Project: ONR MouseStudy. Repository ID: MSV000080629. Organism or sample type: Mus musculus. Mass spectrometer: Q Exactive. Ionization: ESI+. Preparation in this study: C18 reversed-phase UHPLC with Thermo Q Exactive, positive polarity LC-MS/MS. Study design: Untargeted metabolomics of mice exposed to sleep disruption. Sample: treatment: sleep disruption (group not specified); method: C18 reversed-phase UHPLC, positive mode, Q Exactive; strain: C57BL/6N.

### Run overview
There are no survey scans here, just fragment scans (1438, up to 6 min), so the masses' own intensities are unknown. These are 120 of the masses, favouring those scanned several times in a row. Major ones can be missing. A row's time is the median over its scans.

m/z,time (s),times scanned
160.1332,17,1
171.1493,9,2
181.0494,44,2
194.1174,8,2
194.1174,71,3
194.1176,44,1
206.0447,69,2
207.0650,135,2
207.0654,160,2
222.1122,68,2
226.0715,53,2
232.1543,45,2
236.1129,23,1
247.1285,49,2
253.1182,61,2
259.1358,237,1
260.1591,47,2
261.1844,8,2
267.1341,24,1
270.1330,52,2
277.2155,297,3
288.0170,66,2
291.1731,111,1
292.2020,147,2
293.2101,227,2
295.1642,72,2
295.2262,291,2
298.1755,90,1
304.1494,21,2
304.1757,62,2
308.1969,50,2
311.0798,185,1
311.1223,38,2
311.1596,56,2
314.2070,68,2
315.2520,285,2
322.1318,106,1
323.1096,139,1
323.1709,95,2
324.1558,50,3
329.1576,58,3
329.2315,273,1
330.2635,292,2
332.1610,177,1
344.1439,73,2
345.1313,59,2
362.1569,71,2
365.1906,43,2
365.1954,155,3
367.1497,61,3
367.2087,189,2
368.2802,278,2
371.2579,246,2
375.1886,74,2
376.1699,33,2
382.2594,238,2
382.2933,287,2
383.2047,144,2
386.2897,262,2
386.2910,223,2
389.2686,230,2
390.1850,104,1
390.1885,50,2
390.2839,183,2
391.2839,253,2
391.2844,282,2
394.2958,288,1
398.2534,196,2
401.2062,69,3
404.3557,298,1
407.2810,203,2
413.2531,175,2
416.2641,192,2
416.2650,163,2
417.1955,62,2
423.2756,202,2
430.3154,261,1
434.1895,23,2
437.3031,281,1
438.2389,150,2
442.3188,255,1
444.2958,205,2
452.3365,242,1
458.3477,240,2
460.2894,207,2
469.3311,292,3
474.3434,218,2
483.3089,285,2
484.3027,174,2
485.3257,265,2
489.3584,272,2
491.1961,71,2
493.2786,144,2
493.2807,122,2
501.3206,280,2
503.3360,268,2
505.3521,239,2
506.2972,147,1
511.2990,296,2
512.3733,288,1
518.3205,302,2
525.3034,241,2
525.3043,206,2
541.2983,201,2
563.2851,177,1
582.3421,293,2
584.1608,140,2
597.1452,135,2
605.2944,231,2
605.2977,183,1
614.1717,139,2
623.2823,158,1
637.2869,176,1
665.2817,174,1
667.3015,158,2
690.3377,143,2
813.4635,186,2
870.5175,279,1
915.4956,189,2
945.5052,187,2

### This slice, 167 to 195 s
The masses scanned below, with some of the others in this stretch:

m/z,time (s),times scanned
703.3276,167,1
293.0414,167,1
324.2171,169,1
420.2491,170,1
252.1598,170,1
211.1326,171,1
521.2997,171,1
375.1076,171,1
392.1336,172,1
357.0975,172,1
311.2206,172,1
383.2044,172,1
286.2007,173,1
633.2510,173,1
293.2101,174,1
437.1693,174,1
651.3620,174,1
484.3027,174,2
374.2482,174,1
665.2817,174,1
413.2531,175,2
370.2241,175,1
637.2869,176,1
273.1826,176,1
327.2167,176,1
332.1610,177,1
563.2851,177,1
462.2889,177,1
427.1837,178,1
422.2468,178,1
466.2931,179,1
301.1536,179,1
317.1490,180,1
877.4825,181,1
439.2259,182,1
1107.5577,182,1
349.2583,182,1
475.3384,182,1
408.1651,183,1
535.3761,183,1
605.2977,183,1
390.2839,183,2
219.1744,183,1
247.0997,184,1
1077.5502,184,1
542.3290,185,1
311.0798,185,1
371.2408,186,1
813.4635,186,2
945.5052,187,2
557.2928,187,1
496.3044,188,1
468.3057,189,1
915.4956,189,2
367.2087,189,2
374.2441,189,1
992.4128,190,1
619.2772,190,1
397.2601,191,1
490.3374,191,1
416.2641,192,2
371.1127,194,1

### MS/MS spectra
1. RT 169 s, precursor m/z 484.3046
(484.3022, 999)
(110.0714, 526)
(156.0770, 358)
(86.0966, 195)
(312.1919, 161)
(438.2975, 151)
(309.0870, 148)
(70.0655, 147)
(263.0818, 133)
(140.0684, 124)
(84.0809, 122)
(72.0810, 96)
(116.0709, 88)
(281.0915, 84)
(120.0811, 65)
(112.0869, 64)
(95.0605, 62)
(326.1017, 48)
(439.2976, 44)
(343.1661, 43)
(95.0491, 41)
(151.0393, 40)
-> Tentative composition C24H42N3O7+. This scan alone may not settle the call. (p = 0.57).
Peak formulas, by exact mass: m/z 484.3022 precursor; m/z 438.2975 C23H40N3O5+; m/z 312.1919 C15H26N3O4+; m/z 263.0818 C16H11N2O2+; m/z 156.0770 C6H10N3O2+; m/z 151.0393 C8H7O3+; m/z 120.0811 C8H10N+; m/z 116.0709 C5H10NO2+; m/z 112.0869 C5H10N3+; m/z 110.0714 C5H8N3+; m/z 95.0605 C5H7N2+; m/z 95.0491 C6H7O+; m/z 86.0966 C5H12N+; m/z 84.0809 C5H10N+; m/z 72.0810 C4H10N+; m/z 70.0655 C4H8N+

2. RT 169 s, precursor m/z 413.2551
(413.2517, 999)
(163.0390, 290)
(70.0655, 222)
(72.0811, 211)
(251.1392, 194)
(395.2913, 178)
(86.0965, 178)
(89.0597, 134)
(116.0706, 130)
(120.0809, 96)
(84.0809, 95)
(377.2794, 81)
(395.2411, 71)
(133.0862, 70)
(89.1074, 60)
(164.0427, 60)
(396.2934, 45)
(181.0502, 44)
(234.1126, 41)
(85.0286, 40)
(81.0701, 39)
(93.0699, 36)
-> Tentative composition C23H33N4O3+. This scan alone may not settle the call. (p = 0.69).
Peak formulas, by exact mass: m/z 413.2517 precursor; m/z 251.1392 C13H19N2O3+; m/z 234.1126 C13H16NO3+; m/z 163.0390 C9H7O3+; m/z 120.0809 C8H10N+; m/z 116.0706 C5H10NO2+; m/z 93.0699 C7H9+; m/z 89.1074 C4H13N2+; m/z 86.0965 C5H12N+; m/z 85.0286 C4H5O2+; m/z 84.0809 C5H10N+; m/z 81.0701 C6H9+; m/z 72.0811 C4H10N+; m/z 70.0655 C4H8N+

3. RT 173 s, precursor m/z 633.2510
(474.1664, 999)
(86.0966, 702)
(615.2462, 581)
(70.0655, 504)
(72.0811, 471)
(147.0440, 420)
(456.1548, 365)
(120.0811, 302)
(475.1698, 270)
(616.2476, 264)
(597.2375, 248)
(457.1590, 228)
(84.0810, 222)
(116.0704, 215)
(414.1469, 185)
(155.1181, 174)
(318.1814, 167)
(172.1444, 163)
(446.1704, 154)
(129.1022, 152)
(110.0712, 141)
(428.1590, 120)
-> C33H37N4O9+; most likely C33H36N4O9 as [M+H]+. No structure assigned. (p = 0.81).
Peak formulas, by exact mass: m/z 615.2462 C33H35N4O8+; m/z 597.2375 C33H33N4O7+; m/z 474.1664 C26H24N3O6+; m/z 457.1590 C23H25N2O8+; m/z 456.1548 C26H22N3O5+; m/z 446.1704 C25H24N3O5+; m/z 428.1590 C25H22N3O4+; m/z 414.1469 C24H20N3O4+; m/z 318.1814 C17H24N3O3+; m/z 172.1444 C8H18N3O+; m/z 155.1181 C8H15N2O+; m/z 147.0440 C9H7O2+; m/z 129.1022 C6H13N2O+; m/z 120.0811 C8H10N+; m/z 116.0704 C5H10NO2+; m/z 110.0712 C5H8N3+; m/z 86.0966 C5H12N+; m/z 84.0810 C5H10N+; m/z 72.0811 C4H10N+; m/z 70.0655 C4H8N+

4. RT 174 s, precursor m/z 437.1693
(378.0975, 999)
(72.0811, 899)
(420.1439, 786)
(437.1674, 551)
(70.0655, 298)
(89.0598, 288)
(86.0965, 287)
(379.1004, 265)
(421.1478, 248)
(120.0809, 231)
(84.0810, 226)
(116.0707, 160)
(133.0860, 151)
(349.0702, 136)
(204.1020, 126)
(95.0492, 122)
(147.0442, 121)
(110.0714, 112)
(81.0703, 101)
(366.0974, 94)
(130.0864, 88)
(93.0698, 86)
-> Tentative composition C24H25N2O6+. This scan alone may not settle the call. (p = 0.80).
Peak formulas, by exact mass: m/z 437.1674 precursor; m/z 420.1439 C24H22NO6+; m/z 378.0975 C21H16NO6+; m/z 366.0974 C20H16NO6+; m/z 349.0702 C20H13O6+; m/z 204.1020 C12H14NO2+; m/z 147.0442 C9H7O2+; m/z 130.0864 C6H12NO2+; m/z 120.0809 C8H10N+; m/z 116.0707 C5H10NO2+; m/z 95.0492 C6H7O+; m/z 93.0698 C7H9+; m/z 86.0965 C5H12N+; m/z 84.0810 C5H10N+; m/z 81.0703 C6H9+; m/z 72.0811 C4H10N+; m/z 70.0655 C4H8N+

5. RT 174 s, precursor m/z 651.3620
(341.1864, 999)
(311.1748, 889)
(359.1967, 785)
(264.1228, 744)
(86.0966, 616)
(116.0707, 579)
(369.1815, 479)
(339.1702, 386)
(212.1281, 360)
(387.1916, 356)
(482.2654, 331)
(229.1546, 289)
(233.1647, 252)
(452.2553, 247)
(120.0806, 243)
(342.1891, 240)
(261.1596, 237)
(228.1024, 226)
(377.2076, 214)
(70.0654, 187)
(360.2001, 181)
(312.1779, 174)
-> Tentative composition C32H51N4O10+. (p = 0.64).
Peak formulas, by exact mass: m/z 452.2553 C28H36O5+•; m/z 387.1916 C21H27N2O5+; m/z 377.2076 C20H29N2O5+; m/z 369.1815 C21H25N2O4+; m/z 359.1967 C20H27N2O4+; m/z 341.1864 C20H25N2O3+; m/z 339.1702 C20H23N2O3+; m/z 311.1748 C19H23N2O2+; m/z 264.1228 C14H18NO4+; m/z 261.1596 C15H21N2O2+; m/z 233.1647 C14H21N2O+; m/z 229.1546 C11H21N2O3+; m/z 228.1024 C14H14NO2+; m/z 212.1281 C11H18NO3+; m/z 120.0806 C8H10N+; m/z 116.0707 C5H10NO2+; m/z 86.0966 C5H12N+; m/z 70.0654 C4H8N+

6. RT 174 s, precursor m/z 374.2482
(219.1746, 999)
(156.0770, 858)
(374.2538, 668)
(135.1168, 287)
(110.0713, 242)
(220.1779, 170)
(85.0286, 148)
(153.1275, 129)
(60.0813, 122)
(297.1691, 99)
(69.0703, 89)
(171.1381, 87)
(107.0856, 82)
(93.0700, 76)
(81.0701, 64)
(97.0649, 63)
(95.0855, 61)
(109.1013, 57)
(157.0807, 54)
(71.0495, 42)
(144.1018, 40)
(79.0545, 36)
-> Low-mass fragments fit 135.1168 C10H15+, 109.1013 C8H13+, 107.0856 C8H11+, 95.0855 C7H11+, 93.0700 C7H9+, 85.0286 C4H5O2+, 81.0701 C6H9+, 69.0703 C5H9+, 60.0813 C3H10N+.

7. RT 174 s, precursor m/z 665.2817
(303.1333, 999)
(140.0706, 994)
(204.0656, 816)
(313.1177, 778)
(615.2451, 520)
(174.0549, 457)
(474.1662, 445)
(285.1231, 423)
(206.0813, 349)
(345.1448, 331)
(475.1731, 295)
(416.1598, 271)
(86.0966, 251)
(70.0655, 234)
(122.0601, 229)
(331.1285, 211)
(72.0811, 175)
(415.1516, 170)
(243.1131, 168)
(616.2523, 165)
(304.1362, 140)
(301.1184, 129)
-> C34H41N4O10+; most likely C34H40N4O10 as [M+H]+. No structure assigned. (p = 0.79).
Peak formulas, by exact mass: m/z 616.2523 C33H36N4O8+•; m/z 615.2451 C33H35N4O8+; m/z 474.1662 C26H24N3O6+; m/z 416.1598 C24H22N3O4+; m/z 345.1448 C18H21N2O5+; m/z 331.1285 C17H19N2O5+; m/z 313.1177 C17H17N2O4+; m/z 303.1333 C16H19N2O4+; m/z 301.1184 C16H17N2O4+; m/z 285.1231 C16H17N2O3+; m/z 243.1131 C14H15N2O2+; m/z 206.0813 C11H12NO3+; m/z 204.0656 C11H10NO3+; m/z 174.0549 C10H8NO2+; m/z 140.0706 C7H10NO2+; m/z 122.0601 C7H8NO+; m/z 86.0966 C5H12N+; m/z 72.0811 C4H10N+; m/z 70.0655 C4H8N+

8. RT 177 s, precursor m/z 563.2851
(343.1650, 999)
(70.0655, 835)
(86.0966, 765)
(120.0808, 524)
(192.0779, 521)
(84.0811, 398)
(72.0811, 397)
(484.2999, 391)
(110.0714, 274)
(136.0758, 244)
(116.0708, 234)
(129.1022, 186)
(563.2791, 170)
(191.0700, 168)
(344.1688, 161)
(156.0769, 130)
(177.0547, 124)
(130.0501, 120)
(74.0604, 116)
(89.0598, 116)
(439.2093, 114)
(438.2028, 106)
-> C29H40N4NaO6+; most likely C29H40N4O6 as [M+Na]+. No structure assigned. Another ion of the same compound would help confirm this. (p = 0.83).
Peak formulas, by exact mass: m/z 563.2791 precursor; m/z 191.0700 C11H11O3+; m/z 177.0547 C10H9O3+; m/z 156.0769 C6H10N3O2+; m/z 136.0758 C8H10NO+; m/z 130.0501 C5H8NO3+; m/z 129.1022 C6H13N2O+; m/z 120.0808 C8H10N+; m/z 116.0708 C5H10NO2+; m/z 110.0714 C5H8N3+; m/z 86.0966 C5H12N+; m/z 84.0811 C5H10N+; m/z 74.0604 C3H8NO+; m/z 72.0811 C4H10N+; m/z 70.0655 C4H8N+

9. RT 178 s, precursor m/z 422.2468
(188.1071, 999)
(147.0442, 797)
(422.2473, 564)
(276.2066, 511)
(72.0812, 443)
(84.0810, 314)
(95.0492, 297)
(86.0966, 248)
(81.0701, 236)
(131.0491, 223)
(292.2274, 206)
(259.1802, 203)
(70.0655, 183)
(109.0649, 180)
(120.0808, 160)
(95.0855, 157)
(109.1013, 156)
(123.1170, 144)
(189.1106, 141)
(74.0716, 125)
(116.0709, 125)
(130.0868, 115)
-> Ranked ion formulas (unconfirmed): C22H36N3O3S+ 0.15. Low-mass fragments fit 130.0868 C6H12NO2+, 123.1170 C9H15+, 120.0808 C8H10N+, 116.0709 C5H10NO2+, 109.1013 C8H13+, 95.0855 C7H11+, 86.0966 C5H12N+, 84.0810 C5H10N+, 81.0701 C6H9+, 74.0716 C2H8N3+, 72.0812 C4H10N+, 70.0655 C4H8N+.

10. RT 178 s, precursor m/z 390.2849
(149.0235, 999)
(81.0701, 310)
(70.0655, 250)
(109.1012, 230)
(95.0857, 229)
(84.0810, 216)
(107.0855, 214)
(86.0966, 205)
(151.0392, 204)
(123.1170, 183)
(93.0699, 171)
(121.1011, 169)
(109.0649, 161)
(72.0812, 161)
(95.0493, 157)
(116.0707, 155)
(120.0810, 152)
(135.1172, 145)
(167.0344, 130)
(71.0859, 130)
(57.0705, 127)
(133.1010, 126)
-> Tentative composition C20H40NO6+. This scan alone may not settle the call. (p = 0.76).
Peak formulas, by exact mass: m/z 167.0344 C8H7O4+; m/z 151.0392 C8H7O3+; m/z 149.0235 C8H5O3+; m/z 135.1172 C10H15+; m/z 133.1010 C10H13+; m/z 123.1170 C9H15+; m/z 109.1012 C8H13+; m/z 109.0649 C7H9O+; m/z 107.0855 C8H11+; m/z 95.0857 C7H11+; m/z 95.0493 C6H7O+; m/z 93.0699 C7H9+; m/z 81.0701 C6H9+; m/z 71.0859 C5H11+; m/z 57.0705 C4H9+

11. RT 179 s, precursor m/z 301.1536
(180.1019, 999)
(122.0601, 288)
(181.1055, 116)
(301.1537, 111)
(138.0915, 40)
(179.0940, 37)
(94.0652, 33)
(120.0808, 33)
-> Ion formula C17H21N2O3+; adduct and structure open. (p = 0.98).
Peak formulas, by exact mass: m/z 301.1537 precursor; m/z 180.1019 C10H14NO2+; m/z 138.0915 C8H12NO+; m/z 122.0601 C7H8NO+

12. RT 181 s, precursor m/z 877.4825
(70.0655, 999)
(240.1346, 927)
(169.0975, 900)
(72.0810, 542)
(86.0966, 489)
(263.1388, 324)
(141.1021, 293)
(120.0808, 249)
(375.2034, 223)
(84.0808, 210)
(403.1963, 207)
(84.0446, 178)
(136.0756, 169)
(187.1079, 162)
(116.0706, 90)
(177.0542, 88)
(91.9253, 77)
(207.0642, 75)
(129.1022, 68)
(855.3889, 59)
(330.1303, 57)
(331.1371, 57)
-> C45H65N8O10+; most likely C45H64N8O10 as [M+H]+. No structure assigned. (p = 0.78).
Peak formulas, by exact mass: m/z 263.1388 C14H19N2O3+; m/z 240.1346 C11H18N3O3+; m/z 207.0642 C11H11O4+; m/z 187.1079 C8H15N2O3+; m/z 177.0542 C10H9O3+; m/z 169.0975 C8H13N2O2+; m/z 141.1021 C7H13N2O+; m/z 136.0756 C8H10NO+; m/z 129.1022 C6H13N2O+; m/z 120.0808 C8H10N+; m/z 116.0706 C5H10NO2+; m/z 86.0966 C5H12N+; m/z 84.0808 C5H10N+; m/z 84.0446 C4H6NO+; m/z 72.0810 C4H10N+; m/z 70.0655 C4H8N+

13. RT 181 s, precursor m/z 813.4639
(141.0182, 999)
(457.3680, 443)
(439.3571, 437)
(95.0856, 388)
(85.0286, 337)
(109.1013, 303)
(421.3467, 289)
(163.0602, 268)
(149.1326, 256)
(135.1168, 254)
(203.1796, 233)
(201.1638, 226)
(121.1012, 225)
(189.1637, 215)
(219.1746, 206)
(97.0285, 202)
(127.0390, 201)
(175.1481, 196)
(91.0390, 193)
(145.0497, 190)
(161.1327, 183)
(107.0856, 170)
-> Ion formula C42H69O15+; adduct and structure open. (p = 1.00).
Peak formulas, by exact mass: m/z 457.3680 C30H49O3+; m/z 439.3571 C30H47O2+; m/z 421.3467 C30H45O+; m/z 219.1746 C15H23O+; m/z 203.1796 C15H23+; m/z 201.1638 C15H21+; m/z 189.1637 C14H21+; m/z 175.1481 C13H19+; m/z 163.0602 C6H11O5+; m/z 161.1327 C12H17+; m/z 149.1326 C11H17+; m/z 145.0497 C6H9O4+; m/z 141.0182 C6H5O4+; m/z 135.1168 C10H15+; m/z 127.0390 C6H7O3+; m/z 109.1013 C8H13+; m/z 107.0856 C8H11+; m/z 97.0285 C5H5O2+; m/z 95.0856 C7H11+; m/z 91.0390 C3H7O3+; m/z 85.0286 C4H5O2+

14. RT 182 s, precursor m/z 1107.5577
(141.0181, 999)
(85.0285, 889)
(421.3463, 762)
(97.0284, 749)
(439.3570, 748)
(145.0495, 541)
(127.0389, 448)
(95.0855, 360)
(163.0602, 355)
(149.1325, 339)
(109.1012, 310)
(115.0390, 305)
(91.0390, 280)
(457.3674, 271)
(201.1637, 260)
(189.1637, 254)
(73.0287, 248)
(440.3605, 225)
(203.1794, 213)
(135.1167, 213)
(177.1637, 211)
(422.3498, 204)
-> Tentatively CC1(C)CC2C3=CCC4C5(C)CCC(OC6OC(C(=O)O)C(O)C(O)C6OC6OC(CO)C(O)C(O)C6OC6OC(CO)C(O)C(O)C6O)C(C)(CO)C5CCC4(C)C3(C)CCC2(C)C(OC2OCC(O)C(O)C2O)C1O or a related isomer (C53H86O24, [M+H]+). (p = 0.53). Likely class: Prenol lipids.
Peak formulas, by exact mass: m/z 457.3674 C30H49O3+; m/z 439.3570 C30H47O2+; m/z 421.3463 C30H45O+; m/z 203.1794 C15H23+; m/z 201.1637 C15H21+; m/z 189.1637 C14H21+; m/z 177.1637 C13H21+; m/z 163.0602 C6H11O5+; m/z 149.1325 C11H17+; m/z 145.0495 C6H9O4+; m/z 141.0181 C6H5O4+; m/z 135.1167 C10H15+; m/z 127.0389 C6H7O3+; m/z 115.0390 C5H7O3+; m/z 109.1012 C8H13+; m/z 97.0284 C5H5O2+; m/z 95.0855 C7H11+; m/z 91.0390 C3H7O3+; m/z 85.0285 C4H5O2+; m/z 73.0287 C3H5O2+

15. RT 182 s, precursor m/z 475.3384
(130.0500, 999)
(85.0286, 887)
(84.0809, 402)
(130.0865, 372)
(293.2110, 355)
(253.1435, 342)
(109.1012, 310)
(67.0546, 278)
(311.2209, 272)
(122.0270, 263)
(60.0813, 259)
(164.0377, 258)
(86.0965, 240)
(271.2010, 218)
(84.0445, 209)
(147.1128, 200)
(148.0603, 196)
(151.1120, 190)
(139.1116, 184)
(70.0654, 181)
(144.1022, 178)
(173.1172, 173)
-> Low-mass fragments fit 130.0500 C5H8NO3+, 109.1012 C8H13+, 86.0965 C5H12N+, 85.0286 C4H5O2+, 84.0809 C5H10N+, 84.0445 C4H6NO+, 70.0654 C4H8N+, 67.0546 C5H7+, 60.0813 C3H10N+.

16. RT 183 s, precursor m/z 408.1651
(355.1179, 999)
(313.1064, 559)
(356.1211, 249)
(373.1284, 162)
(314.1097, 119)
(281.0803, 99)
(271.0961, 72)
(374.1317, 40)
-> Tentatively COc1cc(CCC(=O)O)cc(-c2cc(CCC(=O)O)cc(OC)c2O)c1O (C20H22O8, [M+NH4]+). (p = 0.64). Likely class: Phenylpropanoic acids.
Possible structures for C20H22O8 [M+NH4]+ (probability): COc1cc(CCC(=O)O)cc(-c2cc(CCC(=O)O)cc(OC)c2O)c1O 0.64; other 0.36
Peak formulas, by exact mass: m/z 373.1284 C20H21O7+; m/z 355.1179 C20H19O6+; m/z 313.1064 C18H17O5+; m/z 281.0803 C17H13O4+; m/z 271.0961 C16H15O4+

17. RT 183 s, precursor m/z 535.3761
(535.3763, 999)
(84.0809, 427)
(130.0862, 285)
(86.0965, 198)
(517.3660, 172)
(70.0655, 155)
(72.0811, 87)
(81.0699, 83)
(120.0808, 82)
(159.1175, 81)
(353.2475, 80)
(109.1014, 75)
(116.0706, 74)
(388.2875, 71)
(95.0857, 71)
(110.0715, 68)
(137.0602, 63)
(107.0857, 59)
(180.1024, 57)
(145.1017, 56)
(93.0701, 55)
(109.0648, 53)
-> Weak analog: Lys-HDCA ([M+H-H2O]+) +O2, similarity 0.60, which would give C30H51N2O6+. Ranked ion formulas (unconfirmed): C30H51N2O6+ 0.51. Top candidate: [M+H]+ of C30H50N2O6. Under C30H51N2O6+: peaks explained: 517.3660 C30H49N2O5+, 180.1024 C10H14NO2+, 159.1175 C12H15+, 145.1017 C11H13+, 137.0602 C8H9O2+, 130.0862 C6H12NO2+, 120.0808 C8H10N+, 116.0706 C5H10NO2+, 109.1014 C8H13+, 109.0648 C7H9O+, 107.0857 C8H11+, 95.0857 C7H11+, 93.0701 C7H9+, 86.0965 C5H12N+, 84.0809 C5H10N+, 81.0699 C6H9+, 72.0811 C4H10N+, 70.0655 C4H8N+. Mass differences fit H2O to 517.3660.

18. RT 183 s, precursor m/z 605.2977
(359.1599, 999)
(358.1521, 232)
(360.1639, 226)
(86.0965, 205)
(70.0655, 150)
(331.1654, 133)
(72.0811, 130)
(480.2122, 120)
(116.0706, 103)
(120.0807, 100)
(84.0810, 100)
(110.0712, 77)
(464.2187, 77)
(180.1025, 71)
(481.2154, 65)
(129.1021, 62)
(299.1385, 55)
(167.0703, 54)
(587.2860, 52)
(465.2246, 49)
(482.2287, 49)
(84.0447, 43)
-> C33H41N4O7+; most likely C33H40N4O7 as [M+H]+. No structure assigned. (p = 0.77).
Peak formulas, by exact mass: m/z 587.2860 C33H39N4O6+; m/z 482.2287 C26H32N3O6+; m/z 481.2154 C30H29N2O4+; m/z 480.2122 C26H30N3O6+; m/z 465.2246 C28H33O6+; m/z 464.2187 C26H30N3O5+; m/z 359.1599 C19H23N2O5+; m/z 358.1521 C19H22N2O5+•; m/z 331.1654 C18H23N2O4+; m/z 299.1385 C17H19N2O3+; m/z 180.1025 C10H14NO2+; m/z 167.0703 C9H11O3+; m/z 129.1021 C6H13N2O+; m/z 120.0807 C8H10N+; m/z 116.0706 C5H10NO2+; m/z 110.0712 C5H8N3+; m/z 86.0965 C5H12N+; m/z 84.0810 C5H10N+; m/z 84.0447 C4H6NO+; m/z 72.0811 C4H10N+; m/z 70.0655 C4H8N+

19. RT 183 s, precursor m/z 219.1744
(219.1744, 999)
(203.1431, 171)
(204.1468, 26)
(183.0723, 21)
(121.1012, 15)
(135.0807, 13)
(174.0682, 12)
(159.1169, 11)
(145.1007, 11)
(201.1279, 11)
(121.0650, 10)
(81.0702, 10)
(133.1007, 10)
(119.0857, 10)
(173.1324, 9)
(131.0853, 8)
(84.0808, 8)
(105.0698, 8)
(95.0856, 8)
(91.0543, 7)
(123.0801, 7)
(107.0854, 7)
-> Tentative composition C15H23O+. (p = 0.74).
Possible structures for C15H22O [M+H]+ (probability): 3,5-Di-tert-butylbenzaldehyde, CC(C)(C)c1cc(C=O)cc(C(C)(C)C)c1 0.38; other 0.62
Peak formulas, by exact mass: m/z 219.1744 precursor; m/z 203.1431 C14H19O+; m/z 173.1324 C13H17+; m/z 159.1169 C12H15+; m/z 145.1007 C11H13+; m/z 135.0807 C9H11O+; m/z 133.1007 C10H13+; m/z 131.0853 C10H11+; m/z 123.0801 C8H11O+; m/z 121.0650 C8H9O+; m/z 119.0857 C9H11+; m/z 107.0854 C8H11+; m/z 105.0698 C8H9+; m/z 95.0856 C7H11+; m/z 91.0543 C7H7+; m/z 81.0702 C6H9+

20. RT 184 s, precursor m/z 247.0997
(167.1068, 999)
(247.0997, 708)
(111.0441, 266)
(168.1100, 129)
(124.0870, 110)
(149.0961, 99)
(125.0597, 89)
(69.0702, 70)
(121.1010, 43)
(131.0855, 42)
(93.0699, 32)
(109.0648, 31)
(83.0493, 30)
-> Tentative composition C11H19O4S+. (p = 0.62).
Peak formulas, by exact mass: m/z 247.0997 precursor; m/z 167.1068 C10H15O2+; m/z 149.0961 C10H13O+; m/z 131.0855 C10H11+; m/z 125.0597 C7H9O2+; m/z 111.0441 C6H7O2+; m/z 69.0702 C5H9+

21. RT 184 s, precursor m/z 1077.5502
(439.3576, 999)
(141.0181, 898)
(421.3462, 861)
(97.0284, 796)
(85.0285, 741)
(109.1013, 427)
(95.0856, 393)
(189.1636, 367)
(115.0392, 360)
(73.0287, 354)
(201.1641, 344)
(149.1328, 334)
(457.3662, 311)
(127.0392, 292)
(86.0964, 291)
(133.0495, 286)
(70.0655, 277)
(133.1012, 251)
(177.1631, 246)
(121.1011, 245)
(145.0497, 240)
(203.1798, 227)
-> Low-mass fragments fit 149.1328 C11H17+, 133.1012 C10H13+, 115.0392 C5H7O3+, 109.1013 C8H13+, 95.0856 C7H11+, 86.0964 C5H12N+, 85.0285 C4H5O2+, 73.0287 C3H5O2+, 70.0655 C4H8N+.

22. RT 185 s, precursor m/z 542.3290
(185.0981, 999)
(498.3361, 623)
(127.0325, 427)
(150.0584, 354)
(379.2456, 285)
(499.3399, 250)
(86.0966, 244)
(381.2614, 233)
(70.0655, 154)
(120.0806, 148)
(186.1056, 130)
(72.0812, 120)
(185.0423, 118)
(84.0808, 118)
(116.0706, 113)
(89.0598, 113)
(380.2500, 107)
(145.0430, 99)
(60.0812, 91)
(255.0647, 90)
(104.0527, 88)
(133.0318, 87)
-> Tentative composition C26H49NNaO9+. Another ion of the same compound would help confirm this.

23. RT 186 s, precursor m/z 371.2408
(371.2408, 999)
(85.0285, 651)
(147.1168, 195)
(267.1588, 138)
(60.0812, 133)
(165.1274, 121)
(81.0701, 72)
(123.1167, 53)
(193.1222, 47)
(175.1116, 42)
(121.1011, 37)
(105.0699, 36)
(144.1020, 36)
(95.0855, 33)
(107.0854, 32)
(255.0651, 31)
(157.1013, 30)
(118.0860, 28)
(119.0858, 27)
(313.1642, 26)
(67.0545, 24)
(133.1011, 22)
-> Low-mass fragments fit 147.1168 C11H15+, 123.1167 C9H15+, 105.0699 C8H9+, 95.0855 C7H11+, 85.0285 C4H5O2+, 81.0701 C6H9+, 60.0812 C3H10N+.

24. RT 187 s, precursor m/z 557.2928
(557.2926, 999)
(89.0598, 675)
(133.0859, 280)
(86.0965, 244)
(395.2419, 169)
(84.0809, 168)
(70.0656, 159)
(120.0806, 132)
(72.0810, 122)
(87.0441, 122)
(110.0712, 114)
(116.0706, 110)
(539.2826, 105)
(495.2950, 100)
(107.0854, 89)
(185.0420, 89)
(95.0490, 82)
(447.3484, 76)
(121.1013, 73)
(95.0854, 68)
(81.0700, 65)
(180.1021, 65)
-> Tentative composition C24H41N6O9+. This spectrum alone may not be enough to confirm it. (p = 0.70).
Peak formulas, by exact mass: m/z 557.2926 precursor; m/z 539.2826 C24H39N6O8+; m/z 495.2950 C23H39N6O6+; m/z 180.1021 C10H14NO2+; m/z 133.0859 C6H13O3+; m/z 120.0806 C8H10N+; m/z 116.0706 C5H10NO2+; m/z 110.0712 C5H8N3+; m/z 107.0854 C8H11+; m/z 95.0854 C7H11+; m/z 95.0490 C6H7O+; m/z 89.0598 C4H9O2+; m/z 87.0441 C4H7O2+; m/z 86.0965 C5H12N+; m/z 84.0809 C5H10N+; m/z 81.0700 C6H9+; m/z 72.0810 C4H10N+; m/z 70.0656 C4H8N+

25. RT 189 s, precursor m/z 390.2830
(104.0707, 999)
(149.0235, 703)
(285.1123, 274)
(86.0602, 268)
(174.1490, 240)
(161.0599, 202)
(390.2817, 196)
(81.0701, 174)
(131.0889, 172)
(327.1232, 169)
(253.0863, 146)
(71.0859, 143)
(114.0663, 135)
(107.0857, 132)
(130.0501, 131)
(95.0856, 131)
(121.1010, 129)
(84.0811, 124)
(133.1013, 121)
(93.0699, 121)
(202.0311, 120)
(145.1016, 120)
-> Tentative composition C20H40NO6+. This scan alone may not settle the call. (p = 0.69).
Peak formulas, by exact mass: m/z 390.2817 precursor; m/z 174.1490 C9H20NO2+; m/z 161.0599 C10H9O2+; m/z 149.0235 C8H5O3+; m/z 145.1016 C11H13+; m/z 133.1013 C10H13+; m/z 107.0857 C8H11+; m/z 95.0856 C7H11+; m/z 93.0699 C7H9+; m/z 81.0701 C6H9+; m/z 71.0859 C5H11+

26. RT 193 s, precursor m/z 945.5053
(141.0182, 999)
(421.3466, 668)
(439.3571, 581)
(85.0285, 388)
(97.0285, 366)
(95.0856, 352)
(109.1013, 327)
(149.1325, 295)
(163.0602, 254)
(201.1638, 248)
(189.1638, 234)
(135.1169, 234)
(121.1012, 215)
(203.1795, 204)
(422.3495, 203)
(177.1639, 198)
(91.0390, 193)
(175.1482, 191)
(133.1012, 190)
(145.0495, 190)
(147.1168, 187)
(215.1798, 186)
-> C47H77O19+; most likely C47H76O19 as [M+H]+. No structure assigned. (p = 0.99).
Possible structures for C47H76O19 [M+H]+ (probability): Kudzusaponin SA2, CC1(C)CC2C3=CCC4C5(C)CCC(OC6OC(C(=O)O)C(O)C(O)C6OC6OC(CO)C(O)C(O)C6O)C(C)(CO)C5CCC4(C)C3(C)CCC2(C)C(OC2OCC(O)C(O)C2O)C1O 0.15; other 0.85
Peak formulas, by exact mass: m/z 439.3571 C30H47O2+; m/z 421.3466 C30H45O+; m/z 215.1798 C16H23+; m/z 203.1795 C15H23+; m/z 201.1638 C15H21+; m/z 189.1638 C14H21+; m/z 177.1639 C13H21+; m/z 175.1482 C13H19+; m/z 163.0602 C6H11O5+; m/z 149.1325 C11H17+; m/z 147.1168 C11H15+; m/z 145.0495 C6H9O4+; m/z 141.0182 C6H5O4+; m/z 135.1169 C10H15+; m/z 133.1012 C10H13+; m/z 109.1013 C8H13+; m/z 97.0285 C5H5O2+; m/z 95.0856 C7H11+; m/z 91.0390 C3H7O3+; m/z 85.0285 C4H5O2+

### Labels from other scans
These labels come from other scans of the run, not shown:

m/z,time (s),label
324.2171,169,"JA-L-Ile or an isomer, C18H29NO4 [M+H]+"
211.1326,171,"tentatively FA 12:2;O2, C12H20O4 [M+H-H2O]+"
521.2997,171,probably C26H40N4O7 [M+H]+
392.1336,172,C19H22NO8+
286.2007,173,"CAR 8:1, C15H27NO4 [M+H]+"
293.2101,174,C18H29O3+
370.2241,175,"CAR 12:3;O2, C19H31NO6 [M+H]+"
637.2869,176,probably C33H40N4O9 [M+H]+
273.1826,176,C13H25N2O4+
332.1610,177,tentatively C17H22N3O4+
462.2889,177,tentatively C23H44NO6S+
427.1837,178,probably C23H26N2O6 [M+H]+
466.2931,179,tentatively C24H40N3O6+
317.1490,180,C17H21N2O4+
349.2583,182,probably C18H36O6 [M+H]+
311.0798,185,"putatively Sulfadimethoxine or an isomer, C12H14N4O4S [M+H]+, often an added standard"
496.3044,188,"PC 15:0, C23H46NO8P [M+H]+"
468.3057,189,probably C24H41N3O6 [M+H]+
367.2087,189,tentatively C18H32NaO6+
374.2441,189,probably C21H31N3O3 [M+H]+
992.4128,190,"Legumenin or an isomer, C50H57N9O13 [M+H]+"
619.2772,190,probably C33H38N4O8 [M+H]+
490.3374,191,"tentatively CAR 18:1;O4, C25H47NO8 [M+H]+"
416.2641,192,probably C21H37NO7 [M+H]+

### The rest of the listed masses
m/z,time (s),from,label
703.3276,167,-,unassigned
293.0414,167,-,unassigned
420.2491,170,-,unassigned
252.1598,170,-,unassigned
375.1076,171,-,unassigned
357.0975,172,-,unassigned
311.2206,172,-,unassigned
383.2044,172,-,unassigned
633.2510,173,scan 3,probably C33H36N4O9 [M+H]+
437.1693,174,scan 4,tentatively C24H25N2O6+
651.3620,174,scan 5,tentatively C32H51N4O10+
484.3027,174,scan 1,tentatively C24H42N3O7+
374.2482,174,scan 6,unassigned
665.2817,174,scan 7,probably C34H40N4O10 [M+H]+
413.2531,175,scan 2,tentatively C23H33N4O3+
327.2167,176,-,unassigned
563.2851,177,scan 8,probably C29H40N4O6 [M+Na]+
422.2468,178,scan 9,unassigned
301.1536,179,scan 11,C17H21N2O3+
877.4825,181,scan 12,probably C45H64N8O10 [M+H]+
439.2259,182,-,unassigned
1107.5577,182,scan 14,"tentatively CC1(C)CC2C3=CCC4C5(C)CCC(OC6OC(C(=O)O)C(O)C(O)C6OC6OC(CO)C(O)C(O)C6OC6OC(CO)C(O)C(O)C6O)C(C)(CO)C5CCC4(C)C3(C)CCC2(C)C(OC2OCC(O)C(O)C2O)C1O or an isomer, C53H86O24 [M+H]+"
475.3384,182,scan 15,unassigned
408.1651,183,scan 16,"tentatively COc1cc(CCC(=O)O)cc(-c2cc(CCC(=O)O)cc(OC)c2O)c1O, C20H22O8 [M+NH4]+"
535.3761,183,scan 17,unassigned
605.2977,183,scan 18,probably C33H40N4O7 [M+H]+
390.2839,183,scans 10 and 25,tentatively C20H40NO6+
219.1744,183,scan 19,tentatively C15H23O+
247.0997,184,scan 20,tentatively C11H19O4S+
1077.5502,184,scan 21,unassigned
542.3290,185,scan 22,tentatively C26H49NNaO9+
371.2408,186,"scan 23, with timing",probably [M+Na]+ of the molecule that gives 349.2583 (C18H36O6)
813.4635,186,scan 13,C42H69O15+
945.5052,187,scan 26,probably C47H76O19 [M+H]+
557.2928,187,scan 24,tentatively C24H41N6O9+
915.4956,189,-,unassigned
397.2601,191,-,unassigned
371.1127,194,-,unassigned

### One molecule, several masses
- At 182 s, 2 masses probably come from one molecule, C18H36O6: 349.2583 [M+H]+ and 371.2408 [M+Na]+.